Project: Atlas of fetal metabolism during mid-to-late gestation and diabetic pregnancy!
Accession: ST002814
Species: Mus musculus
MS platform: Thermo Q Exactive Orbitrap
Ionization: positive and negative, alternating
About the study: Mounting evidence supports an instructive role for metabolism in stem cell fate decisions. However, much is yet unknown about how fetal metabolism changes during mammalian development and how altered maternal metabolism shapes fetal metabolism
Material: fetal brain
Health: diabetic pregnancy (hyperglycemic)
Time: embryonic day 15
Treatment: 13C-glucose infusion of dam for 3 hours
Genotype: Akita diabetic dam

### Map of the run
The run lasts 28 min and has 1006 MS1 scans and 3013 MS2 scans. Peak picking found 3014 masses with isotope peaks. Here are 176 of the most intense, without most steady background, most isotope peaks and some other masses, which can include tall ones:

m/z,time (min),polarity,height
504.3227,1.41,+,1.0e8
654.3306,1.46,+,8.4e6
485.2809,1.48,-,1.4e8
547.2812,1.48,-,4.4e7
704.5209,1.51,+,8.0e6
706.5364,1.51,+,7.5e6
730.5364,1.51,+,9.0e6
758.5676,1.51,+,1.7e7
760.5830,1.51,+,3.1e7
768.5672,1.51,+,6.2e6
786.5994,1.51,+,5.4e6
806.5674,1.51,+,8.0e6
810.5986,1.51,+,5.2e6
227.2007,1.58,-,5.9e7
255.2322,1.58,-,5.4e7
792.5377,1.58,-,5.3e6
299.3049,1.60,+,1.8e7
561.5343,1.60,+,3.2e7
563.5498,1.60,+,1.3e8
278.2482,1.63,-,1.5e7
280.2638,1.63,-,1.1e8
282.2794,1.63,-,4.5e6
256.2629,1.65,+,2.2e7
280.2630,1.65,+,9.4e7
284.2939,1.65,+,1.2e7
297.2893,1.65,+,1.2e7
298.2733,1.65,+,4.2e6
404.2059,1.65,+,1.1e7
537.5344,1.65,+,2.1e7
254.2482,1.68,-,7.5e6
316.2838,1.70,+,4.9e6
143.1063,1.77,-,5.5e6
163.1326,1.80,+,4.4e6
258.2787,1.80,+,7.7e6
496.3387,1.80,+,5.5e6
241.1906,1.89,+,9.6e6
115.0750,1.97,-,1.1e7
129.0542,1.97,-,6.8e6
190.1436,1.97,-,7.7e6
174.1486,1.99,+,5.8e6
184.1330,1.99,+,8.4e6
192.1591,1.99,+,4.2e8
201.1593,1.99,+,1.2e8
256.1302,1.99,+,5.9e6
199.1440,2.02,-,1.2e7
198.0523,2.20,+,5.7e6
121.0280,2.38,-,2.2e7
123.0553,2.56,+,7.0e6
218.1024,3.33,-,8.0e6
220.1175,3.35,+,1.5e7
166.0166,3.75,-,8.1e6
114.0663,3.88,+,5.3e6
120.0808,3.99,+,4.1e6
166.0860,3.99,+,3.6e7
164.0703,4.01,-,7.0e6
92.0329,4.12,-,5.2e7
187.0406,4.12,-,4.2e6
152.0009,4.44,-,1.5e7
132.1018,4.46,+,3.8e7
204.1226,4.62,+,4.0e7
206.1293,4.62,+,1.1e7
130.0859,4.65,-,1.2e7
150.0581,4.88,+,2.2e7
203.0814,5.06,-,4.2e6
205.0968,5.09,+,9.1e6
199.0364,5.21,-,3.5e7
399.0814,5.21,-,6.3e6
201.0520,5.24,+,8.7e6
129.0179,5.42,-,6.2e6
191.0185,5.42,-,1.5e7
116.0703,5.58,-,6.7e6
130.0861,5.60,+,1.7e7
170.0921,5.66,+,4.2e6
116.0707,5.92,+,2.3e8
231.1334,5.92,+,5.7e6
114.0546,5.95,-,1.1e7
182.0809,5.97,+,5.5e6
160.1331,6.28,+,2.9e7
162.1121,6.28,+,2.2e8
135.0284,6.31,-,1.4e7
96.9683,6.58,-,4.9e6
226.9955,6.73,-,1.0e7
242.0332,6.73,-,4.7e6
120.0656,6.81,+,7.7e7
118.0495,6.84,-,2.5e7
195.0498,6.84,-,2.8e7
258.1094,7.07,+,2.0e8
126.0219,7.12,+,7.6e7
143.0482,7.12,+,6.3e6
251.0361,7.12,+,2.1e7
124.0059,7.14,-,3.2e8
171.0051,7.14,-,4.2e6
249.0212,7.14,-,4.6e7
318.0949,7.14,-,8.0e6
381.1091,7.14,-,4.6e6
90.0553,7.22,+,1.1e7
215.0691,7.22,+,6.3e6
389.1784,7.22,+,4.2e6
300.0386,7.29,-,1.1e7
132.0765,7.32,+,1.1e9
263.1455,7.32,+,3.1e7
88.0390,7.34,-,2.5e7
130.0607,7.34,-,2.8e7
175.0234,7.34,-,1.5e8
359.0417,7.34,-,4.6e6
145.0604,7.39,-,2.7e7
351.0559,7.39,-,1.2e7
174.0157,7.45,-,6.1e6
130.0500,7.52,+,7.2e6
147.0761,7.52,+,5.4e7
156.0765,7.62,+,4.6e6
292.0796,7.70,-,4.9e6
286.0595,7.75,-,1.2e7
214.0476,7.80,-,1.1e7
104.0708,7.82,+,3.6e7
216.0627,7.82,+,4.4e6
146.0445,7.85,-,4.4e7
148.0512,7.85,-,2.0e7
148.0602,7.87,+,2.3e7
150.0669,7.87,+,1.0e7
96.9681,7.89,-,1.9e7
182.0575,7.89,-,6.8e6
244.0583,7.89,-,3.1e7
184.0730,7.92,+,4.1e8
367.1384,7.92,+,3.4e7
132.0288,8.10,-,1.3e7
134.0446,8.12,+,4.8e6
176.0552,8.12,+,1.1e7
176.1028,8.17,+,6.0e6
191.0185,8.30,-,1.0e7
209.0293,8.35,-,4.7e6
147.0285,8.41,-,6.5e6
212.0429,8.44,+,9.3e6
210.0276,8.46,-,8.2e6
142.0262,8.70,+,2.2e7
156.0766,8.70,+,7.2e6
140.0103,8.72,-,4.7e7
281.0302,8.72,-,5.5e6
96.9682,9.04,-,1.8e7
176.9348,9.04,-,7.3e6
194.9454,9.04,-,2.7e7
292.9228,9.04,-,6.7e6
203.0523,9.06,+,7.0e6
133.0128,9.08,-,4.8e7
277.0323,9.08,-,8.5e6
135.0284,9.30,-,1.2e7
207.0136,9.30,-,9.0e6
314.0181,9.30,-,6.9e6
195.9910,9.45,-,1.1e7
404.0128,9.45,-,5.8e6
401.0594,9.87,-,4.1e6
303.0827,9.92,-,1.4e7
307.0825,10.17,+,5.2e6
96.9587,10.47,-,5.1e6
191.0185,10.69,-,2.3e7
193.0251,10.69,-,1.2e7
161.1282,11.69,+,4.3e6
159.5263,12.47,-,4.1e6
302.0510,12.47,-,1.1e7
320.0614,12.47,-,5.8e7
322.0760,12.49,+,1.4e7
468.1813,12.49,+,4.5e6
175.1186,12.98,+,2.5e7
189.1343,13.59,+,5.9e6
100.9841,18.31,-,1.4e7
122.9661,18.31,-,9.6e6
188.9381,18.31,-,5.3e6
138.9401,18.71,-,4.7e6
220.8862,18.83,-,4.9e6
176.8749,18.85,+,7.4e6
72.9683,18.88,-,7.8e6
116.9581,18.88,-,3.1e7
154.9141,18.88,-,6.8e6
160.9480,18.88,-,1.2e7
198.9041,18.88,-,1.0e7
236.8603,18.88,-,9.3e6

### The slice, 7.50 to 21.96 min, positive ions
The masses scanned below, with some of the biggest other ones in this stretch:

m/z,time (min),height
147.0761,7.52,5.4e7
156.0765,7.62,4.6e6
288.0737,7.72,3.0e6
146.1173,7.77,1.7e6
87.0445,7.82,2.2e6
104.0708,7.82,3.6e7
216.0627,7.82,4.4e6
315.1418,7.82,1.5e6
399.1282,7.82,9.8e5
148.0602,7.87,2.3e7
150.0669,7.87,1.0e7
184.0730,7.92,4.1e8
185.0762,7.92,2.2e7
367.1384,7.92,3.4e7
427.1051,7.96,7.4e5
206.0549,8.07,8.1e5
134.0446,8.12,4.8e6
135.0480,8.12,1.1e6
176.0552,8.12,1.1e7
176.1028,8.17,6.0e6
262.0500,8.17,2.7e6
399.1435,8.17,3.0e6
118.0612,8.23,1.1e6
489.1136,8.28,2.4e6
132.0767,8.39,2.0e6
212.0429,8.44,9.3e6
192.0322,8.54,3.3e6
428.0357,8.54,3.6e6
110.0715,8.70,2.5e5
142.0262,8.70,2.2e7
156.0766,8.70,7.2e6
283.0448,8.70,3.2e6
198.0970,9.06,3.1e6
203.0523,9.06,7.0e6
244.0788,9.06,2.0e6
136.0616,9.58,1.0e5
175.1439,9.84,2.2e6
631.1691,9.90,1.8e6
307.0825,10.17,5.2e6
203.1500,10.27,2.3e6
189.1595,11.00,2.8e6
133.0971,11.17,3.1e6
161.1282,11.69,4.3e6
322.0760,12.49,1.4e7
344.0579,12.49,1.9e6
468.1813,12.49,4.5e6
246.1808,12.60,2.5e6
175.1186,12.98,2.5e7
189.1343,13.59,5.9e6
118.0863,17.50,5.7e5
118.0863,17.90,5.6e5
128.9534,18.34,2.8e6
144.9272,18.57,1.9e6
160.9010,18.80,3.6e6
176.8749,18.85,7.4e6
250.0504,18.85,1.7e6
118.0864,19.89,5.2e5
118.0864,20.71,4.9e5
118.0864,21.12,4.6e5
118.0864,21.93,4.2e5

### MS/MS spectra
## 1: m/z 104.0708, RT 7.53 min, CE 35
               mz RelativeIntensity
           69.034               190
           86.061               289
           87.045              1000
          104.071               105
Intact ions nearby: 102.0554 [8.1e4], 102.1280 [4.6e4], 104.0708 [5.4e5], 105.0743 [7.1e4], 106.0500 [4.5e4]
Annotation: Likely gamma-Aminobutyric acid, NCCCC(=O)O (C4H9NO2, [M+H]+). Confidence 0.75.
Fragment ions:
m/z 104.071 precursor
m/z 87.045 C4H7O2+
m/z 86.061 C4H8NO+
m/z 69.034 C4H5O+
Ranked candidates for C4H9NO2 [M+H]+:
gamma-Aminobutyric acid, NCCCC(=O)O, p=0.75
not listed, p=0.25

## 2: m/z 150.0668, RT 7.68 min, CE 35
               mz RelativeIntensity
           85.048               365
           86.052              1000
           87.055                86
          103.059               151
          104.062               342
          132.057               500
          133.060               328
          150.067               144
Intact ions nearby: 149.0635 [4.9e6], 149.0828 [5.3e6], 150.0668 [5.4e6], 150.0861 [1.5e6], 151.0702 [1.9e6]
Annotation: Composition C5H10NO4+; not identified further. What was isolated is the M+2 isotope of that ion.

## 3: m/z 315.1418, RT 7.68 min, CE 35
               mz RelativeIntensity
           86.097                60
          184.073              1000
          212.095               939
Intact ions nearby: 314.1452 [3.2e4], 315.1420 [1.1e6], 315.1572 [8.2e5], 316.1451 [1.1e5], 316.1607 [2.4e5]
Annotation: Tentative formulas, best first: C14H20N4NaO3+, score 0.09. Low-mass fragments fit 86.097 C5H12N+.

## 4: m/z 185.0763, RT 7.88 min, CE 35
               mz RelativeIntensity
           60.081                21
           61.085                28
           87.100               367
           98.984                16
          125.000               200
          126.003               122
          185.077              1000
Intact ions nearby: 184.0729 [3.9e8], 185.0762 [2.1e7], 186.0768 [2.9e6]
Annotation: Composition C5H15NO4P+; not identified further. What was isolated is the M+1 isotope of that ion.

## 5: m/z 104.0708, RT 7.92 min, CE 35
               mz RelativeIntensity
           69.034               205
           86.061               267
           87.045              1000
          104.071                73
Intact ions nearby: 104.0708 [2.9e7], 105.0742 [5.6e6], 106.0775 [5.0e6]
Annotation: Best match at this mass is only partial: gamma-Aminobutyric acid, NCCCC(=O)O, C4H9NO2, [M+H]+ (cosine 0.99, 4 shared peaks). Neutral losses: NH3 to 87.045, H2O to 86.061, H2O + NH3 to 69.034. Low-mass fragments fit 87.045 C4H7O2+, 86.061 C4H8NO+.

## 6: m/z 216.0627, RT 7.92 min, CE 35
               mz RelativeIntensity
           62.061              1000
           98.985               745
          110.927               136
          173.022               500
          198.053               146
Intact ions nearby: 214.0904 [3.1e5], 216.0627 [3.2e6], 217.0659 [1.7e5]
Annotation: Likely glycerol-3-phosphoethanolamine, NCCOP(=O)(O)OCC(O)CO (C5H14NO6P, [M+H]+). Confidence 0.87. Class: Glycerophospholipids.
Fragment ions:
m/z 198.053 C5H13NO5P+
m/z 173.022 C3H10O6P+
m/z 98.985 H4O4P+
m/z 62.061 C2H8NO+
Ranked candidates for C5H14NO6P [M+H]+:
glycerol-3-phosphoethanolamine, NCCOP(=O)(O)OCC(O)CO, p=0.87
not listed, p=0.13

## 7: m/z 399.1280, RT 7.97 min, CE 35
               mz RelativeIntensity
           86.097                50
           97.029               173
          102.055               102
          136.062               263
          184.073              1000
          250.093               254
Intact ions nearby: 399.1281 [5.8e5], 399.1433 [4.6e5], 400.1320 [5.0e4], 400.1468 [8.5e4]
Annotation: Low-mass fragments fit 102.055 C4H8NO2+, 97.029 C5H5O2+.

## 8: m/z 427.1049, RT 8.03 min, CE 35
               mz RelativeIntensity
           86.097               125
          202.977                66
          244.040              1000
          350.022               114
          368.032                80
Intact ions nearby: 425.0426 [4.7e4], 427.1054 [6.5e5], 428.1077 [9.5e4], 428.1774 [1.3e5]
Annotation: Tentative formulas, best first: C22H20ClN2O5+, score 0.09. Low-mass fragments fit 86.097 C5H12N+.

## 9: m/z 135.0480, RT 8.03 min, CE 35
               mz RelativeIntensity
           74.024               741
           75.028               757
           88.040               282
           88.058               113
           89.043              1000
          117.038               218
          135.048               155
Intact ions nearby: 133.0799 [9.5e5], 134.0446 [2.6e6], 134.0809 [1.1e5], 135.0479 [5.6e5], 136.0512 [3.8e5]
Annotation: Composition C4H8NO4+; not identified further. What was isolated is the M+1 isotope of that ion.

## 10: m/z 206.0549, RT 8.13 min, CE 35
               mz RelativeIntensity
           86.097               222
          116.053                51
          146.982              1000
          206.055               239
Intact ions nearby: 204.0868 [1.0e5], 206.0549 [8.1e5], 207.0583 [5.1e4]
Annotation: Likely Phosphocholine, C[N+](C)(C)CCOP(=O)([O-])O (C5H14NO4P, [M+Na]+). Confidence 0.89.
Fragment ions:
m/z 206.055 precursor
m/z 146.982 C2H5NaO4P+
m/z 86.097 C5H12N+
Ranked candidates for C5H14NO4P [M+Na]+:
Phosphocholine, C[N+](C)(C)CCOP(=O)([O-])O, p=0.89
not listed, p=0.11

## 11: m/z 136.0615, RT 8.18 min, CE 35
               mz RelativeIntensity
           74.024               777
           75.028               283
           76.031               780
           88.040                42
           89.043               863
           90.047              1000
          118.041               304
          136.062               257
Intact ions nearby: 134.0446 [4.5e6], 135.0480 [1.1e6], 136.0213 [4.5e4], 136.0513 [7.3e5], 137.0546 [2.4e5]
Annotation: Tentative composition C5H6N5+. Much of the strong signal is not assigned to this ion. The spectrum may be mixed.

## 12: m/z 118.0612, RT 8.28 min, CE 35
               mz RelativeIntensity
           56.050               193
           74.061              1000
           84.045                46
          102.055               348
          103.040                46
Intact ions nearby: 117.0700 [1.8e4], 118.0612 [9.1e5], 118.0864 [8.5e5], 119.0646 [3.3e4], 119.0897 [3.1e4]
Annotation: C3H8N3O2+; most likely C3H7N3O2 as [M+H]+. No structure assigned.

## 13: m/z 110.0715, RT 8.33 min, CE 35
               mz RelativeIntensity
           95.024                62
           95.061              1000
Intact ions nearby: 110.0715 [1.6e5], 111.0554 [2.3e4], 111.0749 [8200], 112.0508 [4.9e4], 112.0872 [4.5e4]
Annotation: Tentative composition C5H8N3+.

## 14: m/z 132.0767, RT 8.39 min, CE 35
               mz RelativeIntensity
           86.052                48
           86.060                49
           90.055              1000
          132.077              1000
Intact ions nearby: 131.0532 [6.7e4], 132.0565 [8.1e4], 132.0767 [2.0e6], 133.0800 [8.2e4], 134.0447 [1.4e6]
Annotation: [M+H]+ of C4H9N3O2; best candidate, uncertain: Creatine, CN(CC(=O)O)C(=N)N. Confidence 0.67.
Fragment ions:
m/z 132.077 precursor
m/z 90.055 C3H8NO2+
Ranked candidates for C4H9N3O2 [M+H]+:
Creatine, CN(CC(=O)O)C(=N)N, p=0.67
not listed, p=0.33

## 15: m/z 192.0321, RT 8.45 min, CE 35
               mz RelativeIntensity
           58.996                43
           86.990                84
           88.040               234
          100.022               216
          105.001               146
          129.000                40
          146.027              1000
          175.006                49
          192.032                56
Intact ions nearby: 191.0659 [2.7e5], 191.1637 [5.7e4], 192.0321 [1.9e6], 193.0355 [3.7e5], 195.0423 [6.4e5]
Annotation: [M+H]+ of C6H9NO4S; best candidate, uncertain: 2-methyl-1,3-thiazolidine-2,4-dicarboxylic acid, CC1(C(=O)O)NC(C(=O)O)CS1. Confidence 0.50.
Fragment ions:
m/z 192.032 precursor
m/z 175.006 C6H7O4S+
m/z 146.027 C5H8NO2S+
m/z 129.000 C5H5O2S+
m/z 105.001 C3H5O2S+
m/z 100.022 C4H6NS+
m/z 88.040 C3H6NO2+
m/z 86.990 C3H3OS+
m/z 58.996 C2H3S+
Ranked candidates for C6H9NO4S [M+H]+:
2-methyl-1,3-thiazolidine-2,4-dicarboxylic acid, CC1(C(=O)O)NC(C(=O)O)CS1, p=0.50
2-(carboxymethyl)-1,3-thiazolidine-4-carboxylic acid, O=C(O)CC1NC(C(=O)O)CS1, p=0.08
2-methyl-1,3-thiazolidine-2,5-dicarboxylic acid, CC1(C(=O)O)NCC(C(=O)O)S1, p=0.05
thiomorpholine-3,5-dicarboxylic acid, O=C(O)C1CSCC(C(=O)O)N1, p=0.04
not listed, p=0.33

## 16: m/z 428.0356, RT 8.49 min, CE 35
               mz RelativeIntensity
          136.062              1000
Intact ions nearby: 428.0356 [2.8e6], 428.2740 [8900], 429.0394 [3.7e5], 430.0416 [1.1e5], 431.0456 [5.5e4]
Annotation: [M+H]+ of C10H15N5O10P2; best candidate, uncertain: Adenosine 5'-diphosphate, Nc1ncnc2c1ncn2C1OC(COP(=O)(O)OP(=O)(O)O)C(O)C1O. Confidence 0.69.
Fragment ions:
m/z 136.062 C5H6N5+
Ranked candidates for C10H15N5O10P2 [M+H]+:
Adenosine 5'-diphosphate, Nc1ncnc2c1ncn2C1OC(COP(=O)(O)OP(=O)(O)O)C(O)C1O, p=0.69
Adenosine 3',5'-diphosphate, Nc1ncnc2c1ncn2C1OC(COP(=O)(O)O)C(OP(=O)(O)O)C1O, p=0.05
not listed, p=0.26

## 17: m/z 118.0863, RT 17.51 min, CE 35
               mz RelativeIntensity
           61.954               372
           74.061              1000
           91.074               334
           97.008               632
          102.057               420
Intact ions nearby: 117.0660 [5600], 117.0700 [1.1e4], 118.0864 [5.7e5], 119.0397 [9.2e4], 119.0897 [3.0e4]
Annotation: Composition C5H12NO2+; not identified further. Much of the strong signal is not assigned to this ion.

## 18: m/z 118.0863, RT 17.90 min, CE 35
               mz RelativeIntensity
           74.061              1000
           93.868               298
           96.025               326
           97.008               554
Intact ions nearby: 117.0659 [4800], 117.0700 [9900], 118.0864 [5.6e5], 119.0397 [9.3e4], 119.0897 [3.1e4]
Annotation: Composition C5H12NO2+; not identified further. A better scan would help confirm this. Much of the strong signal is not assigned to this ion.

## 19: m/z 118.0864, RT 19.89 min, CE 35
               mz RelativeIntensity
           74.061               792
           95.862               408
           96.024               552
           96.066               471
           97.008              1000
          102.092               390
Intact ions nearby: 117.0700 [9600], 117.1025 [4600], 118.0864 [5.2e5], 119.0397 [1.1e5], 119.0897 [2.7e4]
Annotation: Composition C5H12NO2+; not identified further. A better scan would help confirm this. Much of the strong signal is not assigned to this ion.

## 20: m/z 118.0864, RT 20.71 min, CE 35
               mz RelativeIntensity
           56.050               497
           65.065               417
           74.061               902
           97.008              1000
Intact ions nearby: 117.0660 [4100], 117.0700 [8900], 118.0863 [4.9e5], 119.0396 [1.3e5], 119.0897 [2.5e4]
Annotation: Composition C5H12NO2+; not identified further. Much of the strong signal is not assigned to this ion.

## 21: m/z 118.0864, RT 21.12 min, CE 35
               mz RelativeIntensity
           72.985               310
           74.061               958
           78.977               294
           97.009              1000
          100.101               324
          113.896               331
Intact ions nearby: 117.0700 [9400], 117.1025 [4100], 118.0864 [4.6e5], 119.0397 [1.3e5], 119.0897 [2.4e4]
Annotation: Tentative composition C5H12NO2+. Much of the strong signal is not assigned to this ion.

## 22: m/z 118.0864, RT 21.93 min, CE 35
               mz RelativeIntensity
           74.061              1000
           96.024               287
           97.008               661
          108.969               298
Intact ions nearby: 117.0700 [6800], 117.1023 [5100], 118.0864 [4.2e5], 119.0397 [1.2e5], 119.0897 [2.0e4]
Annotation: Composition C5H12NO2+; not identified further. A better scan would help confirm this. Much of the strong signal is not assigned to this ion.

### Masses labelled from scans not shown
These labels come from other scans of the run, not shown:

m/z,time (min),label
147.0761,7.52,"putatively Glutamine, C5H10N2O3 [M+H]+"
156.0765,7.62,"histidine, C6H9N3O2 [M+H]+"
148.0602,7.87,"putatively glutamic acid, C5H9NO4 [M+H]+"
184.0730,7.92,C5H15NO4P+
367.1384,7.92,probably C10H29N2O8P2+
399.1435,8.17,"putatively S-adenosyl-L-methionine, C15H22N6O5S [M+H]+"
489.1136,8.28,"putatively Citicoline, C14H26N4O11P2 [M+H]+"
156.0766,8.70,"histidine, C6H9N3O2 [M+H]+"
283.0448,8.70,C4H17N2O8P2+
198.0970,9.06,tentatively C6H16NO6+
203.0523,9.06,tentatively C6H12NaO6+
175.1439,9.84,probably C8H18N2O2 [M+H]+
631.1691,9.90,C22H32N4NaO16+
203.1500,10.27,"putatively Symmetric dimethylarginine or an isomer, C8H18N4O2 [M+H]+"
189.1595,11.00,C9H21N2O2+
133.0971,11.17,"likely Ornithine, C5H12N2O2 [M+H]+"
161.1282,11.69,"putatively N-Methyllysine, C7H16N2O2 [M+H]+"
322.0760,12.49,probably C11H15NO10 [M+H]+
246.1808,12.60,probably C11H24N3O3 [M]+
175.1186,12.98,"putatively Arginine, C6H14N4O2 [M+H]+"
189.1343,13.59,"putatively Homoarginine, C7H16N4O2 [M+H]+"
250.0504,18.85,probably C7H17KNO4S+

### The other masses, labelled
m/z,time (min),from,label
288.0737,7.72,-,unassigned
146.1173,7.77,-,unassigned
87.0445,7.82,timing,probably [M+H-NH3]+ of the molecule that gives 104.0708 (likely gamma-Aminobutyric acid)
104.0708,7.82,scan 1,"likely gamma-Aminobutyric acid, C4H9NO2 [M+H]+"
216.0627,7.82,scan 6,"likely glycerol-3-phosphoethanolamine, C5H14NO6P [M+H]+"
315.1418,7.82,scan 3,unassigned
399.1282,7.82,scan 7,unassigned
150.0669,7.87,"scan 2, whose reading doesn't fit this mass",unassigned
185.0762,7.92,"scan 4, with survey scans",probably an isotope peak of 184.0730
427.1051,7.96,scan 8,unassigned
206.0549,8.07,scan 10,"likely Phosphocholine, C5H14NO4P [M+Na]+"
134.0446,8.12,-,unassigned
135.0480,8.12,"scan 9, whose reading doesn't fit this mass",unassigned
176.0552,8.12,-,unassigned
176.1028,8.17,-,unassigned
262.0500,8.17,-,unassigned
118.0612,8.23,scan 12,probably C3H7N3O2 [M+H]+
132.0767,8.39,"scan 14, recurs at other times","tentatively Creatine, C4H9N3O2 [M+H]+ (perhaps background, or a peak's tail)"
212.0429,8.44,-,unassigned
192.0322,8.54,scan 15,"tentatively 2-methyl-1,3-thiazolidine-2,4-dicarboxylic acid, C6H9NO4S [M+H]+"
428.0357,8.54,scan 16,"tentatively Adenosine 5'-diphosphate, C10H15N5O10P2 [M+H]+"
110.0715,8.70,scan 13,tentatively C5H8N3+
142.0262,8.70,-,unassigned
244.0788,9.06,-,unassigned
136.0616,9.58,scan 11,tentatively C5H6N5+ (the spectrum may be mixed)
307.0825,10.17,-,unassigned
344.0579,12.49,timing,probably [M+Na]+ of the molecule that gives 322.0760 (C11H15NO10)
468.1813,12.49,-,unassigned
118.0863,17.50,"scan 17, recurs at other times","probably C5H12NO2+ (the spectrum may be mixed) (perhaps background, or a peak's tail)"
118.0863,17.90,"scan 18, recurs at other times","probably C5H12NO2+ (the spectrum may be mixed) (perhaps background, or a peak's tail)"
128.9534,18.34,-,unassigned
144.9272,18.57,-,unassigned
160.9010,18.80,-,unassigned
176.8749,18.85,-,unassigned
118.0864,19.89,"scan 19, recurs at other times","probably C5H12NO2+ (the spectrum may be mixed) (perhaps background, or a peak's tail)"
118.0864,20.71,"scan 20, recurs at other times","probably C5H12NO2+ (the spectrum may be mixed) (perhaps background, or a peak's tail)"
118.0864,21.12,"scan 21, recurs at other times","tentatively C5H12NO2+ (the spectrum may be mixed) (perhaps background, or a peak's tail)"
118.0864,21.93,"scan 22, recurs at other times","probably C5H12NO2+ (the spectrum may be mixed) (perhaps background, or a peak's tail)"

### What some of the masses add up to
- At 7.82 min, 2 masses probably come from one molecule, likely gamma-Aminobutyric acid (C4H9NO2): 104.0708 [M+H]+ and 87.0445 [M+H-NH3]+.
- At 12.49 min, 2 masses probably come from one molecule, C11H15NO10: 322.0760 [M+H]+ and 344.0579 [M+Na]+.